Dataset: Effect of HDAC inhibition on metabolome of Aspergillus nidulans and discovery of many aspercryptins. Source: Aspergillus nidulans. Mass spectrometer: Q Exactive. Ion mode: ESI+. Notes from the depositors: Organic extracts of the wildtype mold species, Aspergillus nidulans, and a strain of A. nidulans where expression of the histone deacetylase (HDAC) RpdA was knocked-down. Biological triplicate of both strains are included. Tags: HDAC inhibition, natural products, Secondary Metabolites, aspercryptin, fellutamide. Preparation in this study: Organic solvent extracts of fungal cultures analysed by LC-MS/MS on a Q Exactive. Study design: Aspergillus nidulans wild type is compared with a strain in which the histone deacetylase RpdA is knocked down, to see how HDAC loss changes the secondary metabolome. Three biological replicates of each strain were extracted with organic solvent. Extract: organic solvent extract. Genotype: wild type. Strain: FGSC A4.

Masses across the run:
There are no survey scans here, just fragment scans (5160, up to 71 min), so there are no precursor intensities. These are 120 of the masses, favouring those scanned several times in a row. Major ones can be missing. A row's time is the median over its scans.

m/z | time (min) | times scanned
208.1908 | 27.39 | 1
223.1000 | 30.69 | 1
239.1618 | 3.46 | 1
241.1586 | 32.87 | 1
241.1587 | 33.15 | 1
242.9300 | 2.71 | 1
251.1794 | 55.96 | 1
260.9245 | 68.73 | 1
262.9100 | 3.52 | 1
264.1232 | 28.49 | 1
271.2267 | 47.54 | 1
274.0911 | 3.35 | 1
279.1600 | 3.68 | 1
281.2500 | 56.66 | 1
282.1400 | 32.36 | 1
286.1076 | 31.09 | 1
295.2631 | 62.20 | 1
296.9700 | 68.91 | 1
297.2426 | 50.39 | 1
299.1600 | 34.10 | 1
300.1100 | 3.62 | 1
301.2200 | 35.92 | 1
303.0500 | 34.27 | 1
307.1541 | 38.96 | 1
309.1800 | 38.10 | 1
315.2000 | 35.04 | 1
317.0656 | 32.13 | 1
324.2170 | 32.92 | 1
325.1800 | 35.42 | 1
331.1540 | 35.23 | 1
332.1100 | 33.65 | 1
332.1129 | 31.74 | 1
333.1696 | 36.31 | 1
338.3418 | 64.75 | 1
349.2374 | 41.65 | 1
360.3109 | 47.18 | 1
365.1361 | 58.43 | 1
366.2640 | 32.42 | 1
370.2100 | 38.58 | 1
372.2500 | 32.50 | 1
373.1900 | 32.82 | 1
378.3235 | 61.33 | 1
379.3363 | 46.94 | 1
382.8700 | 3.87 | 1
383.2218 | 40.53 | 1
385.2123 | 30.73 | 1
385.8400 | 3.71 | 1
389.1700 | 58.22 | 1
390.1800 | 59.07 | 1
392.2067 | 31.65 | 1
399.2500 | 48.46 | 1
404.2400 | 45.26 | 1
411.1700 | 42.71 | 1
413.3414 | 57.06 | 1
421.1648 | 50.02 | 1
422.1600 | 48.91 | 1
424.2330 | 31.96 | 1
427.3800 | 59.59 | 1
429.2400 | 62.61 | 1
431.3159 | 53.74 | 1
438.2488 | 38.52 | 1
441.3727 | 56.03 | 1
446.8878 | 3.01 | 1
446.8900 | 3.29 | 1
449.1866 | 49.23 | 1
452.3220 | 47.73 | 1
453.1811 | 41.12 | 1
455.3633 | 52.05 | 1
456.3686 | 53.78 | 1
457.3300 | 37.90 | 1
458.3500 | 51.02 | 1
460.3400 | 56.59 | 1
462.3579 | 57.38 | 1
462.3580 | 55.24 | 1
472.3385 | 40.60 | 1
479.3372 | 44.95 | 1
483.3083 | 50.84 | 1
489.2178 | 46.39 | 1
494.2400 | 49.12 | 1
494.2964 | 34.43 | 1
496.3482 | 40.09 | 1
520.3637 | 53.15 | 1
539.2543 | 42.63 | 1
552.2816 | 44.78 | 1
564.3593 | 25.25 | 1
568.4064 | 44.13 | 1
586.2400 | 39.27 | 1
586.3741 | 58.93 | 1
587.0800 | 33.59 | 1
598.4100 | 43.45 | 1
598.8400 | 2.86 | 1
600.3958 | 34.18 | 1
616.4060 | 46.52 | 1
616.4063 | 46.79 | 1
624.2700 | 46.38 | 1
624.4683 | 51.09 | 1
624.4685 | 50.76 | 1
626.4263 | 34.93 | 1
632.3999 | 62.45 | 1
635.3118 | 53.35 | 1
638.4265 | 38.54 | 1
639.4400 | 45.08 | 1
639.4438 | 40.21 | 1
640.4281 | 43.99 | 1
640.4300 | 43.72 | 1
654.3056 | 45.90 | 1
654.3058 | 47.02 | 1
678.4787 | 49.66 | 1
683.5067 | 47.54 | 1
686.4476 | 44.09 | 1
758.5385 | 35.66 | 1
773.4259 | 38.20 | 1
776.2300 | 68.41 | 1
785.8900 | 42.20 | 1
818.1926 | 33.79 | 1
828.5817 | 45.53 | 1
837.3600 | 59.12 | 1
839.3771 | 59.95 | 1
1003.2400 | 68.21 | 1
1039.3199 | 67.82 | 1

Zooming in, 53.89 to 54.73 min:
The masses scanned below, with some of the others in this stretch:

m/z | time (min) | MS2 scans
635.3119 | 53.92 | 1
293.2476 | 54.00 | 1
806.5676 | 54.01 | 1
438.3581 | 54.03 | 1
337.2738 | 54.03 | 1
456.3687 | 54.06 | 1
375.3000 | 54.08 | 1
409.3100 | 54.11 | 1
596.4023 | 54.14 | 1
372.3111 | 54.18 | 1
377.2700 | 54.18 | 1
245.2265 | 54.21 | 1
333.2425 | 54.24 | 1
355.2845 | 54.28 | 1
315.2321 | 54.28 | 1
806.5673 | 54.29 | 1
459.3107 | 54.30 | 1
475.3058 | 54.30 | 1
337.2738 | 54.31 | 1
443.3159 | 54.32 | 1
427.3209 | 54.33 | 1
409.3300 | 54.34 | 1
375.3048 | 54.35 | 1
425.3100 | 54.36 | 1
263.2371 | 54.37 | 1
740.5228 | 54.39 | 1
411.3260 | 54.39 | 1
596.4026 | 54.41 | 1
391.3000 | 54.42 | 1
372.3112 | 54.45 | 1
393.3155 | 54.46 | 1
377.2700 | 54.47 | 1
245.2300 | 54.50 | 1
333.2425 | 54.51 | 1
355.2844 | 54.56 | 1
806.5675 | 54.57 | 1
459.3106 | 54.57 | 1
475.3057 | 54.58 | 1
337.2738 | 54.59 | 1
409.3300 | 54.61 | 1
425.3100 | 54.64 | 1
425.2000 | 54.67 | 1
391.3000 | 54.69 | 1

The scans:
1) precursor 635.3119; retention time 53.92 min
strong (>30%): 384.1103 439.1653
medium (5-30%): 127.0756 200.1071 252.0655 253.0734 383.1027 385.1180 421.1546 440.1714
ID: Fragments with one fitting formula: 127.0756 C7H11O2+. Tentative formulas, best first: C39H43N2O6+ 0.13.

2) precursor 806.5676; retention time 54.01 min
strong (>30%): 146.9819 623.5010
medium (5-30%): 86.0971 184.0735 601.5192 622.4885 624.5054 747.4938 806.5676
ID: Ion formula probably C44H82NNaO8P+. (p = 0.63). Class: Glycerophospholipids.
Peak assignments: m/z 806.5676 C44H82NNaO8P+ (precursor); m/z 747.4938 C41H73NaO8P+ (C3H9N lost); m/z 146.9819 C2H5NaO4P+; m/z 86.0971 C5H12N+

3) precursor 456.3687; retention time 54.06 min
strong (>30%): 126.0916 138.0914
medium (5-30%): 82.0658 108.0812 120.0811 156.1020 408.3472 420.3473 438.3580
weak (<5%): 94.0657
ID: Tentatively the lipid Cer 26:2;O4 (C26H49NO5, [M+H]+). (p = 0.50).
Peak assignments: m/z 438.3580 C26H48NO4+ (H2O lost); m/z 420.3473 C26H46NO3+ (2 H2O lost); m/z 408.3472 C25H46NO3+ (CH4O2 lost); m/z 156.1020 C8H14NO2+; m/z 138.0914 C8H12NO+; m/z 126.0916 C7H12NO+; m/z 120.0811 C8H10N+; m/z 108.0812 C7H10N+; m/z 94.0657 C6H8N+; m/z 82.0658 C5H8N+

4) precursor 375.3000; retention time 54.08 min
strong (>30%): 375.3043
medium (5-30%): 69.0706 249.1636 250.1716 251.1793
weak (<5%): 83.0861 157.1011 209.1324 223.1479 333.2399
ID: Fragments with one fitting formula: 157.1011 C12H13+, 83.0861 C6H11+, 69.0706 C5H9+. Tentative formulas, best first: C23H39N2O2+ 0.09.

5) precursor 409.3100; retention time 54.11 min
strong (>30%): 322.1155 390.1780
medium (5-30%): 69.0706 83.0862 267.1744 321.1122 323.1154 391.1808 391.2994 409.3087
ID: Ion formula probably C28H41O2+.

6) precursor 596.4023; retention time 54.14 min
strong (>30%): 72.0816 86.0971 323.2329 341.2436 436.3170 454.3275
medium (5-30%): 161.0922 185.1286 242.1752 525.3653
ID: Likely formula C30H53N5O7 ([M+H]+, ion C30H54N5O7+). (p = 1.00). Class: Peptidomimetics.
Peak assignments: m/z 525.3653 C27H49N4O6+ (C3H5NO lost); m/z 454.3275 C24H44N3O5+; m/z 436.3170 C24H42N3O4+; m/z 341.2436 C18H33N2O4+; m/z 323.2329 C18H31N2O3+; m/z 242.1752 C13H24NO3+; m/z 185.1286 C9H17N2O2+; m/z 161.0922 C6H13N2O3+; m/z 86.0971 C5H12N+; m/z 72.0816 C4H10N+

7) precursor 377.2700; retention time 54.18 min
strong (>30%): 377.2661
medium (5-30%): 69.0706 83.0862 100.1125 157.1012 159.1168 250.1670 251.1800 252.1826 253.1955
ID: Fragments with one fitting formula: 159.1168 C12H15+, 157.1012 C12H13+, 100.1125 C6H14N+, 83.0862 C6H11+, 69.0706 C5H9+.

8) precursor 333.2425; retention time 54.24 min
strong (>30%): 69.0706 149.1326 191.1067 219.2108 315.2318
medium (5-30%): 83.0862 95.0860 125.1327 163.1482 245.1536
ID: Ion formula C21H33O3+; adduct and structure open. (p = 1.00). Class: Prenol lipids.
Peak assignments: m/z 315.2318 C21H31O2+ (H2O lost); m/z 245.1536 C16H21O2+ (C5H12O lost); m/z 219.2108 C16H27+; m/z 191.1067 C12H15O2+; m/z 163.1482 C12H19+; m/z 149.1326 C11H17+; m/z 125.1327 C9H17+; m/z 95.0860 C7H11+; m/z 83.0862 C6H11+; m/z 69.0706 C5H9+

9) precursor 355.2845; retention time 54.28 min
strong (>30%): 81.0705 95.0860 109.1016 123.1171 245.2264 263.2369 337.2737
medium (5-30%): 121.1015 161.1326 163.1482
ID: C21H38O4, seen as [M+H]+: MG 18:2. Class: monoacylglycerol.
Peak assignments: m/z 337.2737 C21H37O3+ (H2O lost); m/z 263.2369 C18H31O+ (C3H8O3 lost); m/z 245.2264 C18H29+; m/z 163.1482 C12H19+; m/z 161.1326 C12H17+; m/z 123.1171 C9H15+; m/z 121.1015 C9H13+; m/z 109.1016 C8H13+; m/z 95.0860 C7H11+; m/z 81.0705 C6H9+

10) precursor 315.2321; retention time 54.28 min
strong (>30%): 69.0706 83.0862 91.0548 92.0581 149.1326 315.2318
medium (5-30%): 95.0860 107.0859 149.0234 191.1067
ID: Ion formula C21H31O2+; adduct and structure open. (p = 0.97).
Peak assignments: m/z 315.2318 C21H31O2+ (precursor); m/z 191.1067 C12H15O2+; m/z 149.1326 C11H17+; m/z 107.0859 C8H11+; m/z 95.0860 C7H11+; m/z 91.0548 C7H7+; m/z 83.0862 C6H11+; m/z 69.0706 C5H9+

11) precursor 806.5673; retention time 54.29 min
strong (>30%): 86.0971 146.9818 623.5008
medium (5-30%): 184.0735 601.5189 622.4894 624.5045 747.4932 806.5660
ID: Ion formula probably C44H82NNaO8P+. (p = 0.63). Class: Glycerophospholipids.
Peak assignments: m/z 806.5660 C44H82NNaO8P+ (precursor); m/z 747.4932 C41H73NaO8P+ (C3H9N lost); m/z 146.9818 C2H5NaO4P+; m/z 86.0971 C5H12N+

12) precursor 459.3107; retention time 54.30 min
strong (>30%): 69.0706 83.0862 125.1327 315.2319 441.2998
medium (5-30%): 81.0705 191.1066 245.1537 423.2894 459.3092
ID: Ion formula C28H43O5+; adduct and structure open. (p = 1.00).
Peak assignments: m/z 459.3092 C28H43O5+ (precursor); m/z 441.2998 C28H41O4+ (H2O lost); m/z 423.2894 C28H39O3+ (2 H2O lost); m/z 315.2319 C21H31O2+; m/z 245.1537 C16H21O2+; m/z 191.1066 C12H15O2+; m/z 125.1327 C9H17+; m/z 83.0862 C6H11+; m/z 81.0705 C6H9+; m/z 69.0706 C5H9+

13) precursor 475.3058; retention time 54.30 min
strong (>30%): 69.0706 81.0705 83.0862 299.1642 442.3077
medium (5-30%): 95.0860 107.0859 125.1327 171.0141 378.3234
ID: Ion formula C28H43O6+; adduct and structure open. (p = 0.99).
Peak assignments: m/z 299.1642 C19H23O3+; m/z 125.1327 C9H17+; m/z 107.0859 C8H11+; m/z 95.0860 C7H11+; m/z 83.0862 C6H11+; m/z 81.0705 C6H9+; m/z 69.0706 C5H9+

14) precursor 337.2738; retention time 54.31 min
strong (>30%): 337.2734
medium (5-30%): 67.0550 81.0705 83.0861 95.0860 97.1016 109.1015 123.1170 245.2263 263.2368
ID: Ion formula C21H37O3+; adduct and structure open. (p = 0.99).
Peak assignments: m/z 337.2734 C21H37O3+ (precursor); m/z 263.2368 C18H31O+ (C3H6O2 lost); m/z 245.2263 C18H29+ (C3H8O3 lost); m/z 123.1170 C9H15+; m/z 109.1015 C8H13+; m/z 97.1016 C7H13+; m/z 95.0860 C7H11+; m/z 83.0861 C6H11+; m/z 81.0705 C6H9+; m/z 67.0550 C5H7+

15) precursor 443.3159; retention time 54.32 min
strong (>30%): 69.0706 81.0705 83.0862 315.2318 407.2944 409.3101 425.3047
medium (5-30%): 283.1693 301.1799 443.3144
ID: Ion formula C28H43O4+; adduct and structure open. (p = 1.00).
Peak assignments: m/z 443.3144 C28H43O4+ (precursor); m/z 425.3047 C28H41O3+ (H2O lost); m/z 407.2944 C28H39O2+ (2 H2O lost); m/z 315.2318 C21H31O2+; m/z 301.1799 C19H25O3+; m/z 283.1693 C19H23O2+; m/z 83.0862 C6H11+; m/z 81.0705 C6H9+; m/z 69.0706 C5H9+

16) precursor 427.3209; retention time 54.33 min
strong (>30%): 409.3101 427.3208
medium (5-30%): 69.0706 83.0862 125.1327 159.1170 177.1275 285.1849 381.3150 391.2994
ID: Ion formula C28H43O3+; adduct and structure open. (p = 1.00). Class: Steroids and steroid derivatives.
Peak assignments: m/z 427.3208 C28H43O3+ (precursor); m/z 409.3101 C28H41O2+ (H2O lost); m/z 391.2994 C28H39O+ (2 H2O lost); m/z 381.3150 C27H41O+ (CH2O2 lost); m/z 285.1849 C19H25O2+; m/z 177.1275 C12H17O+; m/z 159.1170 C12H15+; m/z 125.1327 C9H17+; m/z 83.0862 C6H11+; m/z 69.0706 C5H9+

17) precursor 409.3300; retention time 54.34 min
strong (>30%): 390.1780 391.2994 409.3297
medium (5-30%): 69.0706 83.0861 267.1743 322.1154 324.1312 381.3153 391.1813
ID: Fragments with one fitting formula: 83.0861 C6H11+, 69.0706 C5H9+.

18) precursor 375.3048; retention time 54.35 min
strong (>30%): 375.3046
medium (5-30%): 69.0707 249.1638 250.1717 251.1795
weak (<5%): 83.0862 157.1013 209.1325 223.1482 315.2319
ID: Ion formula C28H39+; adduct and structure open. (p = 1.00).
Peak assignments: m/z 375.3046 C28H39+ (precursor); m/z 251.1795 C19H23+; m/z 250.1717 C19H22+•; m/z 249.1638 C19H21+; m/z 223.1482 C17H19+; m/z 209.1325 C16H17+; m/z 157.1013 C12H13+; m/z 83.0862 C6H11+; m/z 69.0707 C5H9+

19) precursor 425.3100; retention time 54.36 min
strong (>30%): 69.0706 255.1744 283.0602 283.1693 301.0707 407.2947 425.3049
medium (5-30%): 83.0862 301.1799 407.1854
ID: Fragments with one fitting formula: 83.0862 C6H11+, 69.0706 C5H9+.

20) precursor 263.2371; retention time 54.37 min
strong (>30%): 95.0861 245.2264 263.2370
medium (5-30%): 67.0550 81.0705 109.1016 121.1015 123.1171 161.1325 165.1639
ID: Ion formula C18H31O+; adduct and structure open. (p = 1.00). Class: Fatty Acyls.
Peak assignments: m/z 263.2370 C18H31O+ (precursor); m/z 245.2264 C18H29+ (H2O lost); m/z 165.1639 C12H21+ (C6H10O lost); m/z 161.1325 C12H17+; m/z 123.1171 C9H15+; m/z 121.1015 C9H13+; m/z 109.1016 C8H13+; m/z 95.0861 C7H11+; m/z 81.0705 C6H9+; m/z 67.0550 C5H7+

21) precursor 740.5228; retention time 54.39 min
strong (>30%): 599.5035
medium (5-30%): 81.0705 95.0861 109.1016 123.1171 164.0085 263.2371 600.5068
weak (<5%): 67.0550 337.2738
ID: Level 3: PE 36:4 | C41H74NO8P | [M+H]+.
Peak assignments: m/z 599.5035 C39H67O4+; m/z 337.2738 C21H37O3+; m/z 263.2371 C18H31O+; m/z 123.1171 C9H15+; m/z 109.1016 C8H13+; m/z 95.0861 C7H11+; m/z 81.0705 C6H9+; m/z 67.0550 C5H7+

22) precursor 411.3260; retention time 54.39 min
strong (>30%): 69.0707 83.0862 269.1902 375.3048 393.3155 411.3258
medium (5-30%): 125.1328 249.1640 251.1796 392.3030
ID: Ion formula C28H43O2+; adduct and structure open. (p = 1.00). Class: Steroids and steroid derivatives.
Peak assignments: m/z 411.3258 C28H43O2+ (precursor); m/z 393.3155 C28H41O+ (H2O lost); m/z 375.3048 C28H39+ (2 H2O lost); m/z 269.1902 C19H25O+; m/z 251.1796 C19H23+; m/z 125.1328 C9H17+; m/z 83.0862 C6H11+; m/z 69.0707 C5H9+

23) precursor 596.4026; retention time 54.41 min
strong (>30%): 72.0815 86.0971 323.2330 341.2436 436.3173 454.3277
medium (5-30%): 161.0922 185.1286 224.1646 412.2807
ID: Likely formula C30H53N5O7 ([M+H]+, ion C30H54N5O7+). (p = 1.00). Class: Peptidomimetics.
Peak assignments: m/z 454.3277 C24H44N3O5+; m/z 436.3173 C24H42N3O4+; m/z 412.2807 C21H38N3O5+; m/z 341.2436 C18H33N2O4+; m/z 323.2330 C18H31N2O3+; m/z 224.1646 C13H22NO2+; m/z 185.1286 C9H17N2O2+; m/z 161.0922 C6H13N2O3+; m/z 86.0971 C5H12N+; m/z 72.0815 C4H10N+

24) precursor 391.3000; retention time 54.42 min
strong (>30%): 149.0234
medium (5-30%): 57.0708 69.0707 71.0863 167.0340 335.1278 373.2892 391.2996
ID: Ion formula probably C28H39O+. Another ion of the same compound would help confirm this. Some main peaks are unassigned, so the spectrum may be mixed.

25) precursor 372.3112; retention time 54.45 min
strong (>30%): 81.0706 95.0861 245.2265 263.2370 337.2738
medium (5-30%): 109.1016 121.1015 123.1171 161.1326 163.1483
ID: C21H38O4, [M+NH4]+: MG 18:2 or an isomer (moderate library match). (monoacylglycerol).
Peak assignments: m/z 337.2738 C21H37O3+ (H2O + NH3 lost); m/z 263.2370 C18H31O+; m/z 245.2265 C18H29+; m/z 163.1483 C12H19+; m/z 161.1326 C12H17+; m/z 123.1171 C9H15+; m/z 121.1015 C9H13+; m/z 109.1016 C8H13+; m/z 95.0861 C7H11+; m/z 81.0706 C6H9+

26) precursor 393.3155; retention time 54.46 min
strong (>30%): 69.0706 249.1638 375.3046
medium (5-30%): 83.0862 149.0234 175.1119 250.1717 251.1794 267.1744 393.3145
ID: Ion formula C28H41O+; adduct and structure open. (p = 0.97).
Peak assignments: m/z 393.3145 C28H41O+ (precursor); m/z 375.3046 C28H39+ (H2O lost); m/z 267.1744 C19H23O+; m/z 251.1794 C19H23+; m/z 250.1717 C19H22+•; m/z 249.1638 C19H21+; m/z 175.1119 C12H15O+; m/z 83.0862 C6H11+; m/z 69.0706 C5H9+

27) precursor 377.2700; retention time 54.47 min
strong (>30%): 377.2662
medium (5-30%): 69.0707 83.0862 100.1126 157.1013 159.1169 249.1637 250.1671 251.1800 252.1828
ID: Fragments with one fitting formula: 159.1169 C12H15+, 157.1013 C12H13+, 100.1126 C6H14N+, 83.0862 C6H11+, 69.0707 C5H9+.

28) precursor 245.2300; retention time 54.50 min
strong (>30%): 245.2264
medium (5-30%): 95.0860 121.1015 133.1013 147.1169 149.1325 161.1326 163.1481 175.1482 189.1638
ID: Not annotated.

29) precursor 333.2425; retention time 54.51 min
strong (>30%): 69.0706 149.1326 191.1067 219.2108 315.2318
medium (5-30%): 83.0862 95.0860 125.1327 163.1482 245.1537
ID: Ion formula C21H33O3+; adduct and structure open. (p = 1.00).
Peak assignments: m/z 315.2318 C21H31O2+ (H2O lost); m/z 245.1537 C16H21O2+ (C5H12O lost); m/z 219.2108 C16H27+; m/z 191.1067 C12H15O2+; m/z 163.1482 C12H19+; m/z 149.1326 C11H17+; m/z 125.1327 C9H17+; m/z 95.0860 C7H11+; m/z 83.0862 C6H11+; m/z 69.0706 C5H9+

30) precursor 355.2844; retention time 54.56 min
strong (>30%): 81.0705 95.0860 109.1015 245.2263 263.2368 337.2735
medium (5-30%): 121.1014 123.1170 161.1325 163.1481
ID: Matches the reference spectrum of MG 18:2: C21H38O4, ion [M+H]+. (monoacylglycerol).
Peak assignments: m/z 337.2735 C21H37O3+ (H2O lost); m/z 263.2368 C18H31O+ (C3H8O3 lost); m/z 245.2263 C18H29+; m/z 163.1481 C12H19+; m/z 161.1325 C12H17+; m/z 123.1170 C9H15+; m/z 121.1014 C9H13+; m/z 109.1015 C8H13+; m/z 95.0860 C7H11+; m/z 81.0705 C6H9+

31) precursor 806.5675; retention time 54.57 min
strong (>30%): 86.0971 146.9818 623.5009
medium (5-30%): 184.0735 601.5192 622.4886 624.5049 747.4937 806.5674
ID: Ion formula probably C44H82NNaO8P+. (p = 0.63). Class: Glycerophospholipids.
Peak assignments: m/z 806.5674 C44H82NNaO8P+ (precursor); m/z 747.4937 C41H73NaO8P+ (C3H9N lost); m/z 146.9818 C2H5NaO4P+; m/z 86.0971 C5H12N+

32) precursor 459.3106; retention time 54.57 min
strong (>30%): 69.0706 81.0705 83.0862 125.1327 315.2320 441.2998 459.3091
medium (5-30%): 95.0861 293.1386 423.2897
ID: Ion formula C28H43O5+; adduct and structure open. (p = 1.00).
Peak assignments: m/z 459.3091 C28H43O5+ (precursor); m/z 441.2998 C28H41O4+ (H2O lost); m/z 423.2897 C28H39O3+ (2 H2O lost); m/z 315.2320 C21H31O2+; m/z 293.1386 C16H21O5+; m/z 125.1327 C9H17+; m/z 95.0861 C7H11+; m/z 83.0862 C6H11+; m/z 81.0705 C6H9+; m/z 69.0706 C5H9+

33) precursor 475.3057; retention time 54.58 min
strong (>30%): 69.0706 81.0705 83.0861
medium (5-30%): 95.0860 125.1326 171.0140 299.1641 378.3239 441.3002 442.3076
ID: Ion formula C28H43O6+; adduct and structure open. (p = 0.99).
Peak assignments: m/z 299.1641 C19H23O3+; m/z 125.1326 C9H17+; m/z 95.0860 C7H11+; m/z 83.0861 C6H11+; m/z 81.0705 C6H9+; m/z 69.0706 C5H9+

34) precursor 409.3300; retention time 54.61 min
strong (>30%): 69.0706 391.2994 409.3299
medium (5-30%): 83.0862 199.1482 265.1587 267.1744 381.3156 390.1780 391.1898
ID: Fragments with one fitting formula: 83.0862 C6H11+, 69.0706 C5H9+.

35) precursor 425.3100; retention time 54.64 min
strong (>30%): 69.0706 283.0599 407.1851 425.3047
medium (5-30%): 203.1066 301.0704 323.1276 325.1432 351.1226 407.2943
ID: Fragments with one fitting formula: 69.0706 C5H9+.

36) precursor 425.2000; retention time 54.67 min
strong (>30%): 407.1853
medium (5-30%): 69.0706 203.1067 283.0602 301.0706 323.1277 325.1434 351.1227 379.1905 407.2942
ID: Fragments with one fitting formula: 69.0706 C5H9+.

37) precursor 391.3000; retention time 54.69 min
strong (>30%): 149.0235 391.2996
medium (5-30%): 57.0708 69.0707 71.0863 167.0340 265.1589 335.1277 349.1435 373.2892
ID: Ion formula C28H39O+; adduct and structure open. Another ion of the same compound would help confirm this. Some main peaks are unassigned, so the spectrum may be mixed.

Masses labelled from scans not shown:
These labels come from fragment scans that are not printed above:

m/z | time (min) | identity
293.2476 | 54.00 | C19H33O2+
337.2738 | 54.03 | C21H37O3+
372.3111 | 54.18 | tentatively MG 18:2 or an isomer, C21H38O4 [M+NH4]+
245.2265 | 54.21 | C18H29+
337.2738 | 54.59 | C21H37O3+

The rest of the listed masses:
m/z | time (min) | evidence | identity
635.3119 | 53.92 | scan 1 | not assigned
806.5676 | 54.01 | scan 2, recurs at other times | tentatively C44H82NNaO8P+ (perhaps background, or a peak's tail)
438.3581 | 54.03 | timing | probably [M+H-H2O]+ of the molecule that gives 456.3687 (tentatively Cer 26:2;O4)
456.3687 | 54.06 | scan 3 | tentatively Cer 26:2;O4, C26H49NO5 [M+H]+
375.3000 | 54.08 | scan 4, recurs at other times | not assigned (perhaps background, or a peak's tail)
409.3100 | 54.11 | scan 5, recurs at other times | tentatively C28H41O2+ (perhaps background, or a peak's tail)
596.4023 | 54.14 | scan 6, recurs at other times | probably C30H53N5O7 [M+H]+ (perhaps background, or a peak's tail)
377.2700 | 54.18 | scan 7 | not assigned
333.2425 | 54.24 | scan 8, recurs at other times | C21H33O3+ (perhaps background, or a peak's tail)
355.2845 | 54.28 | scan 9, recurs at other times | putatively MG 18:2, C21H38O4 [M+H]+ (perhaps background, or a peak's tail)
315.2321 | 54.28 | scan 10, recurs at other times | C21H31O2+ (perhaps background, or a peak's tail)
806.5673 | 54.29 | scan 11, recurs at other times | tentatively C44H82NNaO8P+ (perhaps background, or a peak's tail)
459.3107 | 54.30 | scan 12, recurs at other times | C28H43O5+ (perhaps background, or a peak's tail)
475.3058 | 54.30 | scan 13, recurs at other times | C28H43O6+ (perhaps background, or a peak's tail)
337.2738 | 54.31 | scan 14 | C21H37O3+
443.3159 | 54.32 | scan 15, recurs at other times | C28H43O4+ (perhaps background, or a peak's tail)
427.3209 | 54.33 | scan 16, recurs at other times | C28H43O3+ (perhaps background, or a peak's tail)
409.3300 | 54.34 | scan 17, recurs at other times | not assigned (perhaps background, or a peak's tail)
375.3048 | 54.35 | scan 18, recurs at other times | C28H39+ (perhaps background, or a peak's tail)
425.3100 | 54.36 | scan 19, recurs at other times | not assigned (perhaps background, or a peak's tail)
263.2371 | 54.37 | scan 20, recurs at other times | C18H31O+ (perhaps background, or a peak's tail)
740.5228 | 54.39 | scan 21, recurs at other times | PE 36:4, C41H74NO8P [M+H]+ (perhaps background, or a peak's tail)
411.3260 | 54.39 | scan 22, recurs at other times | C28H43O2+ (perhaps background, or a peak's tail)
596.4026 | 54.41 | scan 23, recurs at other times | probably C30H53N5O7 [M+H]+ (perhaps background, or a peak's tail)
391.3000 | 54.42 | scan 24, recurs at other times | tentatively C28H39O+ (the spectrum may be mixed) (perhaps background, or a peak's tail)
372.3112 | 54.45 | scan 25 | tentatively MG 18:2 or an isomer, C21H38O4 [M+NH4]+
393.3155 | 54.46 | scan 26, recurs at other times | C28H41O+ (perhaps background, or a peak's tail)
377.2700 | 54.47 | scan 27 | not assigned
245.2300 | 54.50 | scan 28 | not assigned
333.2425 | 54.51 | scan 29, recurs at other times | C21H33O3+ (perhaps background, or a peak's tail)
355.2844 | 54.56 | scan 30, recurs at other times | putatively MG 18:2, C21H38O4 [M+H]+ (perhaps background, or a peak's tail)
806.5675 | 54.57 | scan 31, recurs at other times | tentatively C44H82NNaO8P+ (perhaps background, or a peak's tail)
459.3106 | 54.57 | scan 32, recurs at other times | C28H43O5+ (perhaps background, or a peak's tail)
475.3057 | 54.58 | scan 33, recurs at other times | C28H43O6+ (perhaps background, or a peak's tail)
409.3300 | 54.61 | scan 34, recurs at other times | not assigned (perhaps background, or a peak's tail)
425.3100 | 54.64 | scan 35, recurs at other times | not assigned (perhaps background, or a peak's tail)
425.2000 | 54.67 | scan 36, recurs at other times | not assigned (perhaps background, or a peak's tail)
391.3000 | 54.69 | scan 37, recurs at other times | probably C28H39O+ (the spectrum may be mixed) (perhaps background, or a peak's tail)

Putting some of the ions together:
- At 54.06 min, 2 masses probably come from one molecule, tentatively Cer 26:2;O4 (C26H49NO5): 456.3687 [M+H]+ and 438.3581 [M+H-H2O]+.